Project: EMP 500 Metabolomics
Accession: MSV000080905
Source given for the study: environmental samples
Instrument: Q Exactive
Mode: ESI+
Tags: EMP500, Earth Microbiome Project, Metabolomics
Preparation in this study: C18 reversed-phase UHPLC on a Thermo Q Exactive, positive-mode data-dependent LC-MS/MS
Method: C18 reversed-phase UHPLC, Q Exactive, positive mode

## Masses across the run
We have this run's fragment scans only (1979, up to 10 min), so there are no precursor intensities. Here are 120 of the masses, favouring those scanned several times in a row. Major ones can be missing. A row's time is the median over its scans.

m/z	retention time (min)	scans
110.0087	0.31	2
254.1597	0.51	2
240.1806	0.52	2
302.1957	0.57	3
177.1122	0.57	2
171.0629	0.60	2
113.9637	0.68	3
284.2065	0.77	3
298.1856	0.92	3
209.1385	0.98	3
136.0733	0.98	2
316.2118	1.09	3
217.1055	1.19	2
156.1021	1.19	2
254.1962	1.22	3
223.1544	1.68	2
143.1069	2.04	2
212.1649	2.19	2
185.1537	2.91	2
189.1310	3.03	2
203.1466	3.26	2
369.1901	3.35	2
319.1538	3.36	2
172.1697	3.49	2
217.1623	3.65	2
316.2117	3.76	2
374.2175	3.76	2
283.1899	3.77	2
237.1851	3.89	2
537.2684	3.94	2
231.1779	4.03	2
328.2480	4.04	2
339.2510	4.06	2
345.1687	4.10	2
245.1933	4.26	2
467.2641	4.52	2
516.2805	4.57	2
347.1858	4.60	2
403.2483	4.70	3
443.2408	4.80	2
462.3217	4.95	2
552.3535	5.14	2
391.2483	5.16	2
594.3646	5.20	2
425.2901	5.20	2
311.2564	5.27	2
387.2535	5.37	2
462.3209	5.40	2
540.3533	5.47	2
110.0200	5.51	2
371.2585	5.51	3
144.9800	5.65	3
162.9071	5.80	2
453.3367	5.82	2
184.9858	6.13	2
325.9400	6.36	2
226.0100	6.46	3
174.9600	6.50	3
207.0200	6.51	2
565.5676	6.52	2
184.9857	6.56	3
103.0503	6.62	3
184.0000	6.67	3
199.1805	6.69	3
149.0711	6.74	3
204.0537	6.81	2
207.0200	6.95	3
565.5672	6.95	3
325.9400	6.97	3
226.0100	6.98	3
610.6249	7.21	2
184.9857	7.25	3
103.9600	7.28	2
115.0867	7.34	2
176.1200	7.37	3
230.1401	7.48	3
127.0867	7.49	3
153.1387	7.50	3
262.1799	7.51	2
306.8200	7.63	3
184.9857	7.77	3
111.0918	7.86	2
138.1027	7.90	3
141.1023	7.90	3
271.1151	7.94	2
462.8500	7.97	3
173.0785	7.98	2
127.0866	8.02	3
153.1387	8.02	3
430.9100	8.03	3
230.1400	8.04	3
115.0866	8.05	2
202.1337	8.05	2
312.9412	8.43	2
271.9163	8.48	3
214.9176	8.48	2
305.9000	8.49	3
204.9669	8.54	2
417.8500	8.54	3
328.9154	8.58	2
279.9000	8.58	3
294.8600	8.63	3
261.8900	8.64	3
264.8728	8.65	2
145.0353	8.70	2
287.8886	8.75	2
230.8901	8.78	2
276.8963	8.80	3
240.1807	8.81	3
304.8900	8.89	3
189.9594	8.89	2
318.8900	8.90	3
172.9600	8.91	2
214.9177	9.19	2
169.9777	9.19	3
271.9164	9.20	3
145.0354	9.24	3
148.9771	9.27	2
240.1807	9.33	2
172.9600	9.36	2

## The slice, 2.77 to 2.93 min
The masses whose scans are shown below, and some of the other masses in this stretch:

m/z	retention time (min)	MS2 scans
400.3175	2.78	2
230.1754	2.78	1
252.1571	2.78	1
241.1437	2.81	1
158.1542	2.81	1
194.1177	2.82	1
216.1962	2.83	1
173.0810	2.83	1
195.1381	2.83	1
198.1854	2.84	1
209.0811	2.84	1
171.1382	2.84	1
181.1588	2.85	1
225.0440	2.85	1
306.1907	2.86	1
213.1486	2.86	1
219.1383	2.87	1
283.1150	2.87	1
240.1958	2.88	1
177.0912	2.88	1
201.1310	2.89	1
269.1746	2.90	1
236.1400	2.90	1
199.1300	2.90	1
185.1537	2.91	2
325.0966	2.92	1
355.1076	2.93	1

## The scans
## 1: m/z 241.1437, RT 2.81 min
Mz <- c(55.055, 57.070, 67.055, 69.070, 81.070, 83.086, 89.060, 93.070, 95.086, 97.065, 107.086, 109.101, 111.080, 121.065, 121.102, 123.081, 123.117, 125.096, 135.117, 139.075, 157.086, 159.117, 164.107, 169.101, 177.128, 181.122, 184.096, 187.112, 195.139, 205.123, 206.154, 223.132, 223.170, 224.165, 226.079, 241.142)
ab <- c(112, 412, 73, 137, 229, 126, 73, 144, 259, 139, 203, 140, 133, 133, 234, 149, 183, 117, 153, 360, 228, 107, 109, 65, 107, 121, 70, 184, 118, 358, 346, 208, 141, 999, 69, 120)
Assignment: Ion C13H21O4+, likely [M+H]+ of C13H20O4; structure open.
Annotated peaks: 241.142 = C13H21O4+ (precursor); 223.132 = C13H19O3+ (H2O lost); 205.123 = C13H17O2+ (2 H2O lost); 195.139 = C12H19O2+ (CH2O2 lost); 187.112 = C13H15O+ (3 H2O lost); 181.122 = C11H17O2+ (C2H4O2 lost); 177.128 = C12H17O+ (CH2O2 + H2O lost); 169.101 = C13H13+; 159.117 = C12H15+; 157.086 = C8H13O3+ (C5H8O lost); 139.075 = C8H11O2+; 135.117 = C10H15+; 125.096 = C8H13O+; 123.117 = C9H15+; 123.081 = C8H11O+; 121.102 = C9H13+; 121.065 = C8H9O+; 111.080 = C7H11O+; 109.101 = C8H13+; 107.086 = C8H11+; 97.065 = C6H9O+; 95.086 = C7H11+; 93.070 = C7H9+; 89.060 = C4H9O2+; 83.086 = C6H11+; 81.070 = C6H9+; 69.070 = C5H9+; 67.055 = C5H7+; 57.070 = C4H9+; 55.055 = C4H7+

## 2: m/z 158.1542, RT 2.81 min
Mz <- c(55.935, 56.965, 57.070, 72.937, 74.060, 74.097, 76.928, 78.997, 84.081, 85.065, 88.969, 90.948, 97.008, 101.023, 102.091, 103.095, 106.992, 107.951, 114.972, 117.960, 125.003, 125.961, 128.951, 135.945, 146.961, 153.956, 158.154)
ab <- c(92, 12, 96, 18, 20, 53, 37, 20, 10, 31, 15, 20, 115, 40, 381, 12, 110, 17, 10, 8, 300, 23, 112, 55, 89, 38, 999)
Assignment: Ion C9H20NO+, likely [M+H]+ of C9H19NO; structure open.

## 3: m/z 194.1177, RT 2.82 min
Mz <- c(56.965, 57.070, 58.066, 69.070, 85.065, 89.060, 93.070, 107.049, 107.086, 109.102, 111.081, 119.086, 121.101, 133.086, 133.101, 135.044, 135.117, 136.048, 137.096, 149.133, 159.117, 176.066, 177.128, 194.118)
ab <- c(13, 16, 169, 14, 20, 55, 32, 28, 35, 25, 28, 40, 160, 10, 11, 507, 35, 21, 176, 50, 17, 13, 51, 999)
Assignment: The ion is C11H16NO2+.
Annotated peaks: 194.118 = C11H16NO2+ (precursor); 137.096 = C9H13O+ (C2H3NO lost); 135.117 = C10H15+ (CHNO2 lost); 135.044 = C8H7O2+ (C3H9N lost); 121.101 = C9H13+ (C2H3NO2 lost); 119.086 = C9H11+ (C2H5NO2 lost); 111.081 = C7H11O+ (C4H5NO lost); 109.102 = C8H13+ (C3H3NO2 lost); 107.086 = C8H11+ (C3H5NO2 lost); 107.049 = C7H7O+ (C4H9NO lost); 93.070 = C7H9+; 58.066 = C3H8N+

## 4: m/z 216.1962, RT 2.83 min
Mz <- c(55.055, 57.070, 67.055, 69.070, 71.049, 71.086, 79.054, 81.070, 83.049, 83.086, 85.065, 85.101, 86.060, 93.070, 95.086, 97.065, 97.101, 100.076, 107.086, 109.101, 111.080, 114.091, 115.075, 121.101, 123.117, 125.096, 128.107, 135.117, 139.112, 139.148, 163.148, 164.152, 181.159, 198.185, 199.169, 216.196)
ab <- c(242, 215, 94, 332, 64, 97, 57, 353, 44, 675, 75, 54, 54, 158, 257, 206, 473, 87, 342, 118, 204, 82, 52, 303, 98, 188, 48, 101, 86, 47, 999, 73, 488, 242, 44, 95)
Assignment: The ion is C12H26NO2+.
Annotated peaks: 216.196 = C12H26NO2+ (precursor); 199.169 = C12H23O2+ (NH3 lost); 198.185 = C12H24NO+ (H2O lost); 181.159 = C12H21O+ (H2O + NH3 lost); 163.148 = C12H19+ (2 H2O + NH3 lost); 139.148 = C10H19+ (C2H7NO2 lost); 139.112 = C9H15O+; 135.117 = C10H15+; 128.107 = C7H14NO+ (C5H12O lost); 123.117 = C9H15+; 121.101 = C9H13+; 115.075 = C6H11O2+; 114.091 = C6H12NO+; 111.080 = C7H11O+; 109.101 = C8H13+; 107.086 = C8H11+; 100.076 = C5H10NO+; 97.101 = C7H13+; 97.065 = C6H9O+; 95.086 = C7H11+; 93.070 = C7H9+; 86.060 = C4H8NO+; 85.101 = C6H13+; 85.065 = C5H9O+; 83.086 = C6H11+; 83.049 = C5H7O+; 81.070 = C6H9+; 79.054 = C6H7+; 71.086 = C5H11+; 71.049 = C4H7O+; 69.070 = C5H9+; 67.055 = C5H7+; 57.070 = C4H9+; 55.055 = C4H7+

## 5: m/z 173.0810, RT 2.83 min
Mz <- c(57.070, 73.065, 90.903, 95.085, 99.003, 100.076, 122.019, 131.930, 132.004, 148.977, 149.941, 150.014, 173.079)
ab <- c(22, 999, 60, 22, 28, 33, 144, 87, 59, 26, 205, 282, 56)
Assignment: Tentative composition C8H13O4+. This ion alone may not settle the call.
Annotated peaks: 73.065 = C4H9O+

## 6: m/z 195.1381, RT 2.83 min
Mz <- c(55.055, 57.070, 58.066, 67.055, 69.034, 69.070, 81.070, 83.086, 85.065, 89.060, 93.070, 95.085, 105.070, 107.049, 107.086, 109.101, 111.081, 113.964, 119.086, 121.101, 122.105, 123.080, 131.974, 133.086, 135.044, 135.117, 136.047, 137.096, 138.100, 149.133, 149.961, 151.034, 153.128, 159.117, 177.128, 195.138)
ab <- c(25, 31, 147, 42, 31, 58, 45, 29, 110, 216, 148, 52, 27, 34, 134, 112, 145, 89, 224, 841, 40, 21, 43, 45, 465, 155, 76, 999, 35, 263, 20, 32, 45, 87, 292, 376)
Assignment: The ion is C12H19O2+.
Annotated peaks: 195.138 = C12H19O2+ (precursor); 177.128 = C12H17O+ (H2O lost); 159.117 = C12H15+ (2 H2O lost); 153.128 = C10H17O+ (C2H2O lost); 149.133 = C11H17+ (CH2O2 lost); 137.096 = C9H13O+ (C3H6O lost); 135.117 = C10H15+ (C2H4O2 lost); 121.101 = C9H13+ (C3H6O2 lost); 119.086 = C9H11+ (C3H8O2 lost); 111.081 = C7H11O+ (C5H8O lost); 109.101 = C8H13+ (C4H6O2 lost); 107.086 = C8H11+ (C4H8O2 lost); 95.085 = C7H11+; 93.070 = C7H9+; 85.065 = C5H9O+; 81.070 = C6H9+; 69.070 = C5H9+; 67.055 = C5H7+

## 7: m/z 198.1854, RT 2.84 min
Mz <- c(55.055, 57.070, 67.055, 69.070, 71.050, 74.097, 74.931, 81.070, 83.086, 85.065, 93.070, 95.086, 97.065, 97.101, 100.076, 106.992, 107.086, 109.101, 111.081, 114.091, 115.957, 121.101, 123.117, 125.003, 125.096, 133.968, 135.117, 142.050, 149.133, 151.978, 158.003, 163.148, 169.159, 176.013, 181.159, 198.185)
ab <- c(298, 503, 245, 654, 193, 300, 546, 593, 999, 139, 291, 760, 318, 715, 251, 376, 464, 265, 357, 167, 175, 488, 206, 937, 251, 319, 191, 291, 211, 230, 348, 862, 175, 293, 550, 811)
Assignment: The ion is C12H24NO+.
Annotated peaks: 198.185 = C12H24NO+ (precursor); 181.159 = C12H21O+ (NH3 lost); 169.159 = C11H21O+ (CH3N lost); 163.148 = C12H19+ (H2O + NH3 lost); 149.133 = C11H17+; 135.117 = C10H15+; 125.096 = C8H13O+ (C4H11N lost); 123.117 = C9H15+ (C3H9NO lost); 121.101 = C9H13+; 114.091 = C6H12NO+ (C6H12 lost); 111.081 = C7H11O+ (C5H13N lost); 109.101 = C8H13+ (C4H11NO lost); 107.086 = C8H11+; 100.076 = C5H10NO+ (C7H14 lost); 97.101 = C7H13+; 97.065 = C6H9O+; 95.086 = C7H11+; 93.070 = C7H9+; 85.065 = C5H9O+; 83.086 = C6H11+; 81.070 = C6H9+; 74.097 = C4H12N+; 71.050 = C4H7O+; 69.070 = C5H9+; 67.055 = C5H7+; 57.070 = C4H9+; 55.055 = C4H7+

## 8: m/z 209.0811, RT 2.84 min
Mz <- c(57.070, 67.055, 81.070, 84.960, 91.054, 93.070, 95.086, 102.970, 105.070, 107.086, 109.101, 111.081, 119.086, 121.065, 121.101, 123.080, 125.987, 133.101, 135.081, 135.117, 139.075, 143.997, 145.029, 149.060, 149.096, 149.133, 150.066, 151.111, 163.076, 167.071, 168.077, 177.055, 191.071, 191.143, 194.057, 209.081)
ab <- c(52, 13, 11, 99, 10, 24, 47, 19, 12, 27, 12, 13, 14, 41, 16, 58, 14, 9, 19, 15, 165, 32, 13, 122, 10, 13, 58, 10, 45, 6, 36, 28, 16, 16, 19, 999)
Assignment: The ion is C11H13O4+.
Annotated peaks: 209.081 = C11H13O4+ (precursor); 194.057 = C10H10O4+•; 191.071 = C11H11O3+ (H2O lost); 177.055 = C10H9O3+ (CH4O lost); 168.077 = C9H12O3+•; 163.076 = C10H11O2+ (CH2O2 lost); 149.060 = C9H9O2+ (C2H4O2 lost); 145.029 = C9H5O2+; 139.075 = C8H11O2+ (C3H2O2 lost); 135.081 = C9H11O+ (C2H2O3 lost); 123.080 = C8H11O+ (C3H2O3 lost); 121.101 = C9H13+ (C2O4 lost); 121.065 = C8H9O+ (C3H4O3 lost); 119.086 = C9H11+ (C2H2O4 lost); 111.081 = C7H11O+ (C4H2O3 lost); 109.101 = C8H13+ (C3O4 lost); 107.086 = C8H11+; 105.070 = C8H9+; 95.086 = C7H11+; 93.070 = C7H9+; 91.054 = C7H7+; 81.070 = C6H9+; 67.055 = C5H7+; 57.070 = C4H9+

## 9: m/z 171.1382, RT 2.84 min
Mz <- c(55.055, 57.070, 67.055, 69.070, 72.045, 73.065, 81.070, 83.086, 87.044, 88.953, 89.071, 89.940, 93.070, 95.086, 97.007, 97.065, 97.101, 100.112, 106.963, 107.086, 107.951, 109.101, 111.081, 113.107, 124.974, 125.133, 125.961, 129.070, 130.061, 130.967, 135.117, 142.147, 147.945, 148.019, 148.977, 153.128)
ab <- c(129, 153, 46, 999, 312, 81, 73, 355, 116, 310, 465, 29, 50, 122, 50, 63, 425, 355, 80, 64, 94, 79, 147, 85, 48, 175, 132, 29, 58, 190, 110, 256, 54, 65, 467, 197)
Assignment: Ion C10H19O2+, likely [M+H]+ of C10H18O2; structure open.
Annotated peaks: 153.128 = C10H17O+ (H2O lost); 135.117 = C10H15+ (2 H2O lost); 125.133 = C9H17+ (CH2O2 lost); 111.081 = C7H11O+ (C3H8O lost); 109.101 = C8H13+ (C2H6O2 lost); 107.086 = C8H11+; 97.101 = C7H13+ (C3H6O2 lost); 97.065 = C6H9O+ (C4H10O lost); 95.086 = C7H11+ (C3H8O2 lost); 93.070 = C7H9+; 87.044 = C4H7O2+ (C6H12 lost); 83.086 = C6H11+ (C4H8O2 lost); 81.070 = C6H9+ (C4H10O2 lost); 73.065 = C4H9O+ (C6H10O lost); 69.070 = C5H9+; 67.055 = C5H7+; 57.070 = C4H9+; 55.055 = C4H7+

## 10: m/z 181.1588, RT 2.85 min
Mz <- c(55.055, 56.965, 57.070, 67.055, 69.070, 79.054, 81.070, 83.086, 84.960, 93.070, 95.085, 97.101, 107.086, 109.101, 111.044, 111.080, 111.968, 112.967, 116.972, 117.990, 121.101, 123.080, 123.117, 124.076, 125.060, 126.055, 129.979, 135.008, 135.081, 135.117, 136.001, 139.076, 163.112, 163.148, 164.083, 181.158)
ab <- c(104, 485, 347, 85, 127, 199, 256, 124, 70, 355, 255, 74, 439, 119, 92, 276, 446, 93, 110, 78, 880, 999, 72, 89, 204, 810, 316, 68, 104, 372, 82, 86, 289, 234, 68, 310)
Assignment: The ion is C12H21O+.
Annotated peaks: 181.158 = C12H21O+ (precursor); 163.148 = C12H19+ (H2O lost); 135.117 = C10H15+ (C2H6O lost); 123.117 = C9H15+ (C3H6O lost); 123.080 = C8H11O+ (C4H10 lost); 121.101 = C9H13+ (C3H8O lost); 111.080 = C7H11O+ (C5H10 lost); 109.101 = C8H13+ (C4H8O lost); 107.086 = C8H11+ (C4H10O lost); 97.101 = C7H13+ (C5H8O lost); 95.085 = C7H11+ (C5H10O lost); 93.070 = C7H9+ (C5H12O lost); 83.086 = C6H11+ (C6H10O lost); 81.070 = C6H9+; 79.054 = C6H7+; 69.070 = C5H9+; 67.055 = C5H7+; 57.070 = C4H9+; 55.055 = C4H7+

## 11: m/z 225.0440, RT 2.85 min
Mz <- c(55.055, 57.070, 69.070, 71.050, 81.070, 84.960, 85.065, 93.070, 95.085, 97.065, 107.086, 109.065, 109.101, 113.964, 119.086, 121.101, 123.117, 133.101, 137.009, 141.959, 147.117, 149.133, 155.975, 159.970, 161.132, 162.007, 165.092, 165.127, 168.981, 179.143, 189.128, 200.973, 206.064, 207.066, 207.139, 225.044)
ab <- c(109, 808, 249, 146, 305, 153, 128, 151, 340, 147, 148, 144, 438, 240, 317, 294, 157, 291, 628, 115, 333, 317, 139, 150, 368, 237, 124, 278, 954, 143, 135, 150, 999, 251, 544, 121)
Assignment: Mass differences fit C4H8 to 168.981. Small ions: 93.070 C7H9+, 81.070 C6H9+, 69.070 C5H9+, 57.070 C4H9+, 55.055 C4H7+. No confident formula. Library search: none.

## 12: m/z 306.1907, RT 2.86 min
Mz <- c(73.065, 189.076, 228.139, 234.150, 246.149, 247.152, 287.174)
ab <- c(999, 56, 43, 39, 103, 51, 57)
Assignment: Candidate ion formulas, none certain: C14H28NO6+, score 0.53. If C14H28NO6+: peaks explained: 189.076 C8H13O5+, 73.065 C4H9O+. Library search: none.

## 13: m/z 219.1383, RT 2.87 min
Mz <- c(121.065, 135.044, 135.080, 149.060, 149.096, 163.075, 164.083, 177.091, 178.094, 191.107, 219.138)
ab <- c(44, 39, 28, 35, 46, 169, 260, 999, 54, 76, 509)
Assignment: The ion is C14H19O2+.
Annotated peaks: 219.138 = C14H19O2+ (precursor); 191.107 = C12H15O2+ (C2H4 lost); 177.091 = C11H13O2+ (C3H6 lost); 164.083 = C10H12O2+•; 163.075 = C10H11O2+ (C4H8 lost); 149.096 = C10H13O+ (C4H6O lost); 121.065 = C8H9O+ (C6H10O lost)

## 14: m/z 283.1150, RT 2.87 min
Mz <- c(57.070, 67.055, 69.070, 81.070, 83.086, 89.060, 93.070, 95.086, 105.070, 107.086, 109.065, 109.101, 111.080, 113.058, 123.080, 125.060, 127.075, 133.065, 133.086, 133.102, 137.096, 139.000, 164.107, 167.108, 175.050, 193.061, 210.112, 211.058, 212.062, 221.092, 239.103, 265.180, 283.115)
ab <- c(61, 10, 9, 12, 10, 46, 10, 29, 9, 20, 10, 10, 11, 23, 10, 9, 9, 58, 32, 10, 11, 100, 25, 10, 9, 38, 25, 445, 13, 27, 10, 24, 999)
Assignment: Ion C12H20NaO6+, likely [M+Na]+ of C12H20O6; structure open.
Annotated peaks: 283.115 = C12H20NaO6+ (precursor); 211.058 = C8H12NaO5+ (C4H8O lost); 139.000 = C4H4NaO4+; 133.086 = C6H13O3+; 133.065 = C9H9O+; 113.058 = C4H10NaO2+; 107.086 = C8H11+; 95.086 = C7H11+; 89.060 = C4H9O2+; 57.070 = C4H9+

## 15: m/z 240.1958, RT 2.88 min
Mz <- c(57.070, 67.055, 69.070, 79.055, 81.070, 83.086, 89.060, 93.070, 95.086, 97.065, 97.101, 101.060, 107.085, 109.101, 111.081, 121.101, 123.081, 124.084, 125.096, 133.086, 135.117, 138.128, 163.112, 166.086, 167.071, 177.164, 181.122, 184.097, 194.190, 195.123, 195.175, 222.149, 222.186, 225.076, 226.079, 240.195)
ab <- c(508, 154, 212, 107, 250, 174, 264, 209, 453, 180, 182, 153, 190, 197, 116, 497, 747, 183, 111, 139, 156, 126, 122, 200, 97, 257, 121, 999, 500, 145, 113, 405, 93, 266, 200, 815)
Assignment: Tentative composition C14H26NO2+.
Annotated peaks: 240.195 = C14H26NO2+ (precursor); 222.186 = C14H24NO+ (H2O lost); 195.175 = C13H23O+ (CH3NO lost); 194.190 = C13H24N+ (CH2O2 lost); 181.122 = C11H17O2+ (C3H9N lost); 177.164 = C13H21+ (CH5NO2 lost); 163.112 = C11H15O+; 135.117 = C10H15+; 125.096 = C8H13O+; 123.081 = C8H11O+; 121.101 = C9H13+; 111.081 = C7H11O+; 109.101 = C8H13+; 107.085 = C8H11+; 101.060 = C5H9O2+; 97.101 = C7H13+; 97.065 = C6H9O+; 95.086 = C7H11+; 93.070 = C7H9+; 83.086 = C6H11+; 81.070 = C6H9+; 79.055 = C6H7+; 69.070 = C5H9+; 67.055 = C5H7+; 57.070 = C4H9+

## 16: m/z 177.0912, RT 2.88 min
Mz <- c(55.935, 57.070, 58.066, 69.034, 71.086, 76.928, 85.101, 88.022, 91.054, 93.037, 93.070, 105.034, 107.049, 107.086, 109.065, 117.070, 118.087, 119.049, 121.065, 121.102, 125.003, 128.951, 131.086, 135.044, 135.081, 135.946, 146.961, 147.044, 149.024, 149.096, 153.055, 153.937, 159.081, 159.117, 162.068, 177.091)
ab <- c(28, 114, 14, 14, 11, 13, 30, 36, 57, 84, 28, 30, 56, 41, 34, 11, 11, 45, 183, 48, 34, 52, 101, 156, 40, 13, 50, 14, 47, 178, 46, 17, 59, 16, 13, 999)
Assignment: The ion is C11H13O2+.
Annotated peaks: 177.091 = C11H13O2+ (precursor); 159.081 = C11H11O+ (H2O lost); 149.096 = C10H13O+ (CO lost); 147.044 = C9H7O2+ (C2H6 lost); 135.081 = C9H11O+ (C2H2O lost); 135.044 = C8H7O2+ (C3H6 lost); 131.086 = C10H11+ (CH2O2 lost); 121.102 = C9H13+ (C2O2 lost); 121.065 = C8H9O+ (C3H4O lost); 119.049 = C8H7O+ (C3H6O lost); 117.070 = C9H9+ (C2H4O2 lost); 109.065 = C7H9O+ (C4H4O lost); 107.086 = C8H11+ (C3H2O2 lost); 107.049 = C7H7O+ (C4H6O lost); 105.034 = C7H5O+ (C4H8O lost); 93.070 = C7H9+ (C4H4O2 lost); 91.054 = C7H7+ (C4H6O2 lost); 69.034 = C4H5O+; 57.070 = C4H9+

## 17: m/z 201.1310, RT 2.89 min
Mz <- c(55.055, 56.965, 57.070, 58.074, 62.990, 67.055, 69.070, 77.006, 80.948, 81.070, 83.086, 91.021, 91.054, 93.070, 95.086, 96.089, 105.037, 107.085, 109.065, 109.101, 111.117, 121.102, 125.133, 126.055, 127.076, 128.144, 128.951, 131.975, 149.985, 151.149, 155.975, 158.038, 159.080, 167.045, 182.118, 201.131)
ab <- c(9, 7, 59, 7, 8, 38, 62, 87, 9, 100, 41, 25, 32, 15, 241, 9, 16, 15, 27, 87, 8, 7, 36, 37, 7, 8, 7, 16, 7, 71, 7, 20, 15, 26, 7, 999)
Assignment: The ion is C11H21OS+.
Annotated peaks: 201.131 = C11H21OS+ (precursor); 151.149 = C11H19+ (H2OS lost); 125.133 = C9H17+ (C2H4OS lost); 109.101 = C8H13+ (C3H8OS lost); 109.065 = C7H9O+; 107.085 = C8H11+; 105.037 = C4H9OS+ (C7H12 lost); 95.086 = C7H11+; 93.070 = C7H9+; 91.054 = C7H7+; 91.021 = C3H7OS+; 83.086 = C6H11+; 81.070 = C6H9+; 77.006 = C2H5OS+; 69.070 = C5H9+; 67.055 = C5H7+; 57.070 = C4H9+

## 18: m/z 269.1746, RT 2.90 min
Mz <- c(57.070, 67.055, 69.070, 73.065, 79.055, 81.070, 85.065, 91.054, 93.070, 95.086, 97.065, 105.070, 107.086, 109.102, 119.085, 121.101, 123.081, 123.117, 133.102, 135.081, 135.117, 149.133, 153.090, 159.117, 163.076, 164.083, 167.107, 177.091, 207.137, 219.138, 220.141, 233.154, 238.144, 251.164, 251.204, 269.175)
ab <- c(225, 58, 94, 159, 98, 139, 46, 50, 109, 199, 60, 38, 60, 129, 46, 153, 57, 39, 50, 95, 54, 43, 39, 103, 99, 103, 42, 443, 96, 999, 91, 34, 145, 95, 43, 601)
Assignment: Ion C15H25O4+, likely [M+H]+ of C15H24O4; structure open.
Annotated peaks: 269.175 = C15H25O4+ (precursor); 251.164 = C15H23O3+ (H2O lost); 219.138 = C14H19O2+; 207.137 = C13H19O2+ (C2H6O2 lost); 167.107 = C10H15O2+; 164.083 = C10H12O2+•; 159.117 = C12H15+; 149.133 = C11H17+; 135.117 = C10H15+; 135.081 = C9H11O+; 133.102 = C10H13+; 123.081 = C8H11O+; 121.101 = C9H13+; 119.085 = C9H11+; 109.102 = C8H13+; 107.086 = C8H11+; 97.065 = C6H9O+; 95.086 = C7H11+; 93.070 = C7H9+; 91.054 = C7H7+; 85.065 = C5H9O+; 81.070 = C6H9+; 79.055 = C6H7+; 73.065 = C4H9O+; 69.070 = C5H9+; 67.055 = C5H7+; 57.070 = C4H9+

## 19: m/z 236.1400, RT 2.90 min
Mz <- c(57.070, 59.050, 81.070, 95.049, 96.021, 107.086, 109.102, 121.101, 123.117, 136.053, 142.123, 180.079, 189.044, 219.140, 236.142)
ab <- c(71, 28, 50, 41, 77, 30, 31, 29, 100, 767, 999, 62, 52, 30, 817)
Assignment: Tentative composition C11H23ClNO2+. This scan alone may not settle the call.
Annotated peaks: 236.142 = C11H23ClNO2+ (precursor); 180.079 = C7H15ClNO2+ (C4H8 lost); 142.123 = C8H16NO+ (C3H7ClO lost); 136.053 = C5H11ClNO+; 123.117 = C9H15+; 96.021 = C2H7ClNO+; 95.049 = C6H7O+; 81.070 = C6H9+; 57.070 = C4H9+
Structure candidates for C11H22ClNO2 [M+H]+, most likely first: CC1(C)CC(O)CC(C)(C)N1OCCCl (in silico), p=0.10; none of these, p=0.90

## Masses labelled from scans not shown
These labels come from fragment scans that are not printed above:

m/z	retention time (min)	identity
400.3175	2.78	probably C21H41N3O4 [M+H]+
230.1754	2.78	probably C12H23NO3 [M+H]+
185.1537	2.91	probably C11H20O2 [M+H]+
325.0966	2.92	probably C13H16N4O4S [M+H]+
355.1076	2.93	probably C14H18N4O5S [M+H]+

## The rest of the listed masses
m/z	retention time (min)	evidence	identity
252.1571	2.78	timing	probably [M+Na]+ of the molecule that gives 230.1754 (C12H23NO3)
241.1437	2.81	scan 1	probably C13H20O4 [M+H]+
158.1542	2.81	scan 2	probably C9H19NO [M+H]+
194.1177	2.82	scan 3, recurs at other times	C11H16NO2+ (perhaps background, or a peak's tail)
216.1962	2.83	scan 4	C12H26NO2+
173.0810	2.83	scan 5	tentatively C8H13O4+
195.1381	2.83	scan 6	C12H19O2+
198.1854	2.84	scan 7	C12H24NO+
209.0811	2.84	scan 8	C11H13O4+
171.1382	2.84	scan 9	probably C10H18O2 [M+H]+
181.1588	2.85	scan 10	C12H21O+
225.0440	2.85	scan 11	unknown
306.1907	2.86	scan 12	unknown
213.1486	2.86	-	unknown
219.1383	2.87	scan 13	C14H19O2+
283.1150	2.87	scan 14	probably C12H20O6 [M+Na]+
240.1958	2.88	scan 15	tentatively C14H26NO2+
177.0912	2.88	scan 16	C11H13O2+
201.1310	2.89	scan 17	C11H21OS+
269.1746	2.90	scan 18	probably C15H24O4 [M+H]+
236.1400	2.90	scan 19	tentatively C11H23ClNO2+
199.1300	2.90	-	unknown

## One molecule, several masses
- At 2.78 min, 2 masses probably come from one molecule, C12H23NO3: 230.1754 [M+H]+ and 252.1571 [M+Na]+.